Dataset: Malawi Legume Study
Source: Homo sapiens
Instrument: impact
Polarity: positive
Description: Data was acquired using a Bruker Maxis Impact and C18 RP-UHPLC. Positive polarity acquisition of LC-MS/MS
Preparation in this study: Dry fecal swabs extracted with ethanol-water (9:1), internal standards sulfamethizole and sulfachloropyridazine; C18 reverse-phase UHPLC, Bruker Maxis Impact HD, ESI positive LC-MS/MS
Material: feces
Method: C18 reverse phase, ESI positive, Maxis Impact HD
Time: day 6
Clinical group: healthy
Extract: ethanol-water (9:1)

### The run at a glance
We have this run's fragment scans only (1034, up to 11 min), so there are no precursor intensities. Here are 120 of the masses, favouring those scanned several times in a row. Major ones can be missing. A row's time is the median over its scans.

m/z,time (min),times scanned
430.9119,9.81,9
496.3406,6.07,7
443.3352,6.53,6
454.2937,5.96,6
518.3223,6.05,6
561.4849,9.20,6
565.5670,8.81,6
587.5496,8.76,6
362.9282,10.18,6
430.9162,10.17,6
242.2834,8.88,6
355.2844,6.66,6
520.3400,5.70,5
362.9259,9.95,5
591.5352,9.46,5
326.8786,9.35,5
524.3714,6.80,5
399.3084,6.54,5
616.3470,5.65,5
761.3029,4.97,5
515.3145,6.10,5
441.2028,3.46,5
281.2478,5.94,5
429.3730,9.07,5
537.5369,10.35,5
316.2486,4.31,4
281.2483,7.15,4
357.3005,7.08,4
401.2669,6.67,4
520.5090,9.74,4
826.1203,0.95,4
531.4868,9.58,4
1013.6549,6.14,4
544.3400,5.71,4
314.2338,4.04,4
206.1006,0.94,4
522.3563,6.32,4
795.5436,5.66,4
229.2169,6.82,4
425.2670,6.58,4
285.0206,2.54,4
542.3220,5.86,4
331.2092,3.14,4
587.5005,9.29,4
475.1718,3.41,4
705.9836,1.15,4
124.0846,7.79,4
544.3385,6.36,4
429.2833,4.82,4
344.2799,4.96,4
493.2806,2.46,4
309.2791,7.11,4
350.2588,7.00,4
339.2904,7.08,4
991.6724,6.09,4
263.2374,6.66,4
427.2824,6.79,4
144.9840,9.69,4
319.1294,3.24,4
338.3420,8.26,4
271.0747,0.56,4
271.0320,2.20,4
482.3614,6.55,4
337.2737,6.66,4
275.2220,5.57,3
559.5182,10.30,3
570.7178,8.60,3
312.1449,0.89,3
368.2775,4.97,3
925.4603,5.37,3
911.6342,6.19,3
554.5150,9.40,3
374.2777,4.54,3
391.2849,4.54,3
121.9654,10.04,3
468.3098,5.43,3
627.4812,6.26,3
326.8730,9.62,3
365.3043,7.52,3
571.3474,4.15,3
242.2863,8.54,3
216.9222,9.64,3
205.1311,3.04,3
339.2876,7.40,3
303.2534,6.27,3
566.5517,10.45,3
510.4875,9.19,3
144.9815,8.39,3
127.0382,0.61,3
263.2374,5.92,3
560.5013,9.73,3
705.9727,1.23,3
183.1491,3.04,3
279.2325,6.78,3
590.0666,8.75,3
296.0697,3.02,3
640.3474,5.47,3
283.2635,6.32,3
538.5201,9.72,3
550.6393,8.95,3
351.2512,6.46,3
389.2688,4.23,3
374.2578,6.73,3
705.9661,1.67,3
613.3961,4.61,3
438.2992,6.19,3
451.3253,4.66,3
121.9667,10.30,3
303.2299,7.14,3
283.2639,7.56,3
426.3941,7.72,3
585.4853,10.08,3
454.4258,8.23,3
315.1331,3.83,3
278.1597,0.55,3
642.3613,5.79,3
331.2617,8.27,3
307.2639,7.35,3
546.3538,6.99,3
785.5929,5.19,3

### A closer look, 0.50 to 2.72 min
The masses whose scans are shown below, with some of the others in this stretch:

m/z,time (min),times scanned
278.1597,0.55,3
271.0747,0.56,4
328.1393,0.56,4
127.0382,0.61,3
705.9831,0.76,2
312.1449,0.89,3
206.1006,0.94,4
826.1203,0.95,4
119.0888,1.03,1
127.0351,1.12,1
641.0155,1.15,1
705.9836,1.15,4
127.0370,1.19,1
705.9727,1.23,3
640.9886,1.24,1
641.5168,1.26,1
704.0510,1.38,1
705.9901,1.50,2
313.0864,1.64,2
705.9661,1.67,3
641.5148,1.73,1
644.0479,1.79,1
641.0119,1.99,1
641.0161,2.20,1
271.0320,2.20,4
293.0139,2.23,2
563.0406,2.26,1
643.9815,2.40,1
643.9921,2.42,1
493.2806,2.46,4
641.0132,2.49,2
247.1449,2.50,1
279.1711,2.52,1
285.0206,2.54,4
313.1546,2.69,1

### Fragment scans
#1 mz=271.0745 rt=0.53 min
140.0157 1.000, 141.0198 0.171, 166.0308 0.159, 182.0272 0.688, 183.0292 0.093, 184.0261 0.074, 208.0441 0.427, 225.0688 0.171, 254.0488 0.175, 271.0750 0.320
Tentative composition C11H15N2O4S+. This scan alone may not settle the call. Estimated probability 0.72.
Annotated peaks:
- 140.0157 C6H6NOS+ loss of C5H9NO3
- 182.0272 C8H8NO2S+ loss of C3H7NO2
- 225.0688 C10H13N2O2S+ loss of CH2O2
- 254.0488 C11H12NO4S+ loss of NH3
- 271.0750 C11H15N2O4S+ (precursor)
Possible structures for C11H14N2O4S [M+H]+ (probability):
- 3-(Cystein-S-yl)paracetamol, CC(=O)Nc1ccc(O)c(SCC(N)C(=O)O)c1, p=0.11
- something else, p=0.89

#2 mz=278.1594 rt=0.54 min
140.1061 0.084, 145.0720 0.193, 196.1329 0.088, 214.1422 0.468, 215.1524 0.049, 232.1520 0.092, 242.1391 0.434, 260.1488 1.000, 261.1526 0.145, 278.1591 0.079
C12H24NO6+; most likely C12H23NO6 as [M+H]+. No structure assigned. Estimated probability 0.72. Class: Carboxylic acids and derivatives. This scan alone may not settle the call.
Annotated peaks:
- 140.1061 C8H14NO+ loss of C4H10O5
- 196.1329 C11H18NO2+
- 242.1391 C12H20NO4+ loss of 2 H2O
- 260.1488 C12H22NO5+ loss of H2O
- 278.1591 C12H24NO6+ (precursor)

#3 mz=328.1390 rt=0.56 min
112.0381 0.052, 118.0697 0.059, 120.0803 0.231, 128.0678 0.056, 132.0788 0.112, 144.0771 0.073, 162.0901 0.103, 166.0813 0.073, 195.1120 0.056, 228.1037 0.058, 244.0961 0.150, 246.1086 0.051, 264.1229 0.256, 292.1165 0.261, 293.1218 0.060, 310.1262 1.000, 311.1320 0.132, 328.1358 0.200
Composition C15H22NO7+; not identified further.

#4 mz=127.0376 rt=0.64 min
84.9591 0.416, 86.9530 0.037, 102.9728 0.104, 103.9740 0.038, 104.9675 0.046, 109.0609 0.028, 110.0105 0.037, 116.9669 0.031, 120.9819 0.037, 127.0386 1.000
Reads as inorganic or metal-containing ion. Estimated probability 0.80.

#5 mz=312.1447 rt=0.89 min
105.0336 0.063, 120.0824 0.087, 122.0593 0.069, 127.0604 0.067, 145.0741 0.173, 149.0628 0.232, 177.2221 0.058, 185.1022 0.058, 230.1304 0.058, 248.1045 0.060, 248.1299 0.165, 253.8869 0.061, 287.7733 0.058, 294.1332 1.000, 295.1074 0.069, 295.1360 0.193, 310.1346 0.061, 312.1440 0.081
Tentative composition C15H22NO6+. Estimated probability 0.56.
Annotated peaks:
- 105.0336 C7H5O+
- 122.0593 C7H8NO+ loss of C8H14O5
- 294.1332 C15H20NO5+ loss of H2O
- 312.1440 C15H22NO6+ (precursor)

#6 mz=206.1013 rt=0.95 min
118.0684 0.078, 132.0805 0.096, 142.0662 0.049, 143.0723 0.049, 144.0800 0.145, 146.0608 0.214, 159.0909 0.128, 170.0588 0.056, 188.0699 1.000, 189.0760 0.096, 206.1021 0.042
Small ions: 132.0805 C9H10N+.

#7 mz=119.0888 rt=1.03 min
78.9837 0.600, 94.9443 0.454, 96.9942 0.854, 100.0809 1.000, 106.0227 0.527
Tentative composition C6H15S+.

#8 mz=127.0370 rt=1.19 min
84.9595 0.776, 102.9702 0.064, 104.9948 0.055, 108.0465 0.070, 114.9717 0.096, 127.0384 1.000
Reads as inorganic or metal-containing ion. Estimated probability 0.80.

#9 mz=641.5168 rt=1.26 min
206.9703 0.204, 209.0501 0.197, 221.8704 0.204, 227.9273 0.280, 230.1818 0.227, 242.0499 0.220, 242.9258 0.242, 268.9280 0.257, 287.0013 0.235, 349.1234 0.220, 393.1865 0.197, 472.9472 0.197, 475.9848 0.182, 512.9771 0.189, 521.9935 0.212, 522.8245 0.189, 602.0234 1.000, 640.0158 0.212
Reads as inorganic or metal-containing ion. Estimated probability 0.65.

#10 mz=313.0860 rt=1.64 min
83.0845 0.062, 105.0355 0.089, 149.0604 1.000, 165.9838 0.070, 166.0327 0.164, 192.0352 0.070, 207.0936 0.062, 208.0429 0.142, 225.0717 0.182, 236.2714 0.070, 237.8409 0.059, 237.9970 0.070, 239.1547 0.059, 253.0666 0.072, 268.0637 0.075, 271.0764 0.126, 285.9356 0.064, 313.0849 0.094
[M+H]+ of C13H16N2O5S; best candidate, uncertain: Acetaminophen mercapturate, CC(=O)Nc1ccc(O)c(SCC(NC(C)=O)C(=O)O)c1. Estimated probability 0.69. Class: Carboxylic acids and derivatives. This scan alone may not settle the call.
Annotated peaks:
- 83.0845 C6H11+
- 149.0604 C9H9O2+ loss of C4H8N2O3S
- 166.0327 C8H8NOS+ loss of C5H9NO4
- 208.0429 C10H10NO2S+ loss of C3H7NO3
- 268.0637 C12H14NO4S+ loss of CH3NO
- 313.0849 C13H17N2O5S+ (precursor)
Possible structures for C13H16N2O5S [M+H]+ (probability):
- Acetaminophen mercapturate, CC(=O)Nc1ccc(O)c(SCC(NC(C)=O)C(=O)O)c1, p=0.69
- something else, p=0.31

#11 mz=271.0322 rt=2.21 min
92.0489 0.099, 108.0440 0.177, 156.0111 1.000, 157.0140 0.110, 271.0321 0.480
C9H10N4O2S2, seen as [M+H]+. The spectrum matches sulfamethizole, c1(NS(=O)(=O)c2ccc(N)cc2)nnc(C)s1 (MSI level 2). Class: Benzene and substituted derivatives.
Annotated peaks:
- 92.0489 C6H6N+ (*c1ccc(N)cc1)
- 108.0440 C6H6NO+ loss of C3H5N3OS2
- 156.0111 C6H6NO2S+ (*S(=O)(=O)c1ccc(N)cc1)
- 271.0321 C9H11N4O2S2+ (precursor)

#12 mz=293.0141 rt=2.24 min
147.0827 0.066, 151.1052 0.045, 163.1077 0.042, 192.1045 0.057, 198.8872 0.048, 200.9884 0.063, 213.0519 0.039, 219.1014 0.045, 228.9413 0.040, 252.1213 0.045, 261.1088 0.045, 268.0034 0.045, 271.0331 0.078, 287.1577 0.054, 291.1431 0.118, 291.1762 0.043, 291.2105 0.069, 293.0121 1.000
Appears at about the same time as scan 11, and together they fit one molecule, C9H10N4O2S2, as [M+H]+ there and [M+Na]+ here. That would make the ion C9H10N4NaO2S2+.

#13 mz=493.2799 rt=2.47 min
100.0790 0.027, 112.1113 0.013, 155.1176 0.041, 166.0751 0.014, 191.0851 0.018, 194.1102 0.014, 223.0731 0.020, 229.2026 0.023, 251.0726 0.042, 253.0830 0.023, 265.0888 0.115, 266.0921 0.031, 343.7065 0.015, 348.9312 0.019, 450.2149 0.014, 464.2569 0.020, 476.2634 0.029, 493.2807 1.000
C28H37N4O4+; most likely C28H36N4O4 as [M+H]+. No structure assigned. This scan alone may not settle the call. Estimated probability 0.83.
Annotated peaks:
- 112.1113 C7H14N+
- 155.1176 C8H15N2O+
- 191.0851 C15H11+
- 223.0731 C13H9N3O+•
- 229.2026 C11H25N4O+
- 265.0888 C20H11N+•
- 493.2807 C28H37N4O4+ (precursor)
Possible structures for C28H36N4O4 [M+H]+ (probability):
- O=C1C2c3cc(ccc3OC2c2ccc(O)cc2)C2CC(O)=NCCCN1CCCCNCCCN2, p=0.34
- O=C1CC2NCCCNCCCCN(CCCN1)C(=O)C1c3c(cccc32)OC1c1ccc(O)cc1, p=0.10
- O=C1CC2NCCCNCCCCN(CCCN1)C(=O)C=Cc1ccc(O)c(c1)Oc1ccc2cc1, p=0.05
- something else, p=0.51

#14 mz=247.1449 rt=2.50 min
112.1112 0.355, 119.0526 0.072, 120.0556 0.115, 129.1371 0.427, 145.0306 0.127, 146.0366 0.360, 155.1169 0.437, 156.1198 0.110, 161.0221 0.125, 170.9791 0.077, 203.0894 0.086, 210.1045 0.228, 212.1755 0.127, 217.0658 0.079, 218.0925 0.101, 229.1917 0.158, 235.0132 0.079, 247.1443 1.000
Tentative composition C14H19N2O2+. This scan alone may not settle the call.

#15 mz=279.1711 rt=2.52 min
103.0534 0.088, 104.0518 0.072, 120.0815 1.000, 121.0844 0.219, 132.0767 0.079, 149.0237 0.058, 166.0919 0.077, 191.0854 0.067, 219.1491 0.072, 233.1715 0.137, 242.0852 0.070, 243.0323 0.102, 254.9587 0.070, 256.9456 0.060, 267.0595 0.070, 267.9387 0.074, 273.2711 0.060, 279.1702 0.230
Tentative composition C15H23N2O3+. Estimated probability 0.64. Class: Carboxylic acids and derivatives.
Annotated peaks:
- 103.0534 C8H7+ loss of C7H16N2O3
- 120.0815 C8H10N+ loss of C7H13NO3
- 149.0237 C8H5O3+ loss of C7H18N2
- 219.1491 C13H19N2O+ loss of C2H4O2
- 279.1702 C15H23N2O3+ (precursor)

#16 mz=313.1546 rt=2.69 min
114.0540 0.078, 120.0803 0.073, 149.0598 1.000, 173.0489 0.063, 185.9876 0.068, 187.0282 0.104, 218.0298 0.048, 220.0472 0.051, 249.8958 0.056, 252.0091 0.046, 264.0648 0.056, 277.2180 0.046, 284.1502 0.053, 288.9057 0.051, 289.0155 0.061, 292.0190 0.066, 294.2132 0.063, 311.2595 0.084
C18H21N2O3+; most likely C18H20N2O3 as [M+H]+. No structure assigned. Estimated probability 0.84.
Annotated peaks:
- 114.0540 C5H8NO2+ loss of C13H13NO
- 120.0803 C8H10N+ loss of C10H11NO3
- 149.0598 C9H9O2+ loss of C9H12N2O

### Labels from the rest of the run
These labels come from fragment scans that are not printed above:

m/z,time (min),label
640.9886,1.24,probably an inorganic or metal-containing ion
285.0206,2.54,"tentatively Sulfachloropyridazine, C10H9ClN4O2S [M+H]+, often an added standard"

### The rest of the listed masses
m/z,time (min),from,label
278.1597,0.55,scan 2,probably C12H23NO6 [M+H]+
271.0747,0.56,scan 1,tentatively C11H15N2O4S+
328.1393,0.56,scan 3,probably C15H22NO7+
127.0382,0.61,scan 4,probably an inorganic or metal-containing ion
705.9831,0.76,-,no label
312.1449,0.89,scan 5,tentatively C15H22NO6+
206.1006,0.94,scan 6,no label
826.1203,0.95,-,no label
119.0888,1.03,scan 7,tentatively C6H15S+
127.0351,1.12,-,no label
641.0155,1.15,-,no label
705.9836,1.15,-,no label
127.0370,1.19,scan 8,probably an inorganic or metal-containing ion
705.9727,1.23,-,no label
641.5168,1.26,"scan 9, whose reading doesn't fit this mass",no label
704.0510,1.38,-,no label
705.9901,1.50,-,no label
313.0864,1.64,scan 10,"tentatively Acetaminophen mercapturate, C13H16N2O5S [M+H]+"
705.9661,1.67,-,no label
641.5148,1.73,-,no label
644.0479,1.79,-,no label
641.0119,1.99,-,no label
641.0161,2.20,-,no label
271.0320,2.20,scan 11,"putatively sulfamethizole, C9H10N4O2S2 [M+H]+, often an added standard"
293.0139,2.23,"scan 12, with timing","probably [M+Na]+ of the molecule that gives 271.0320 (putatively sulfamethizole), often an added standard"
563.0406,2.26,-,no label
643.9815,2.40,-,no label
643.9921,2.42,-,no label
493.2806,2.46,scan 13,probably C28H36N4O4 [M+H]+
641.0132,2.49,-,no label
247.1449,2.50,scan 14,tentatively C14H19N2O2+
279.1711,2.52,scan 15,tentatively C15H23N2O3+
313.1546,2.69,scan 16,probably C18H20N2O3 [M+H]+

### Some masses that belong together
- At 2.20 min, 2 masses probably come from one molecule, putatively sulfamethizole (C9H10N4O2S2), often an added standard: 271.0320 [M+H]+ and 293.0139 [M+Na]+.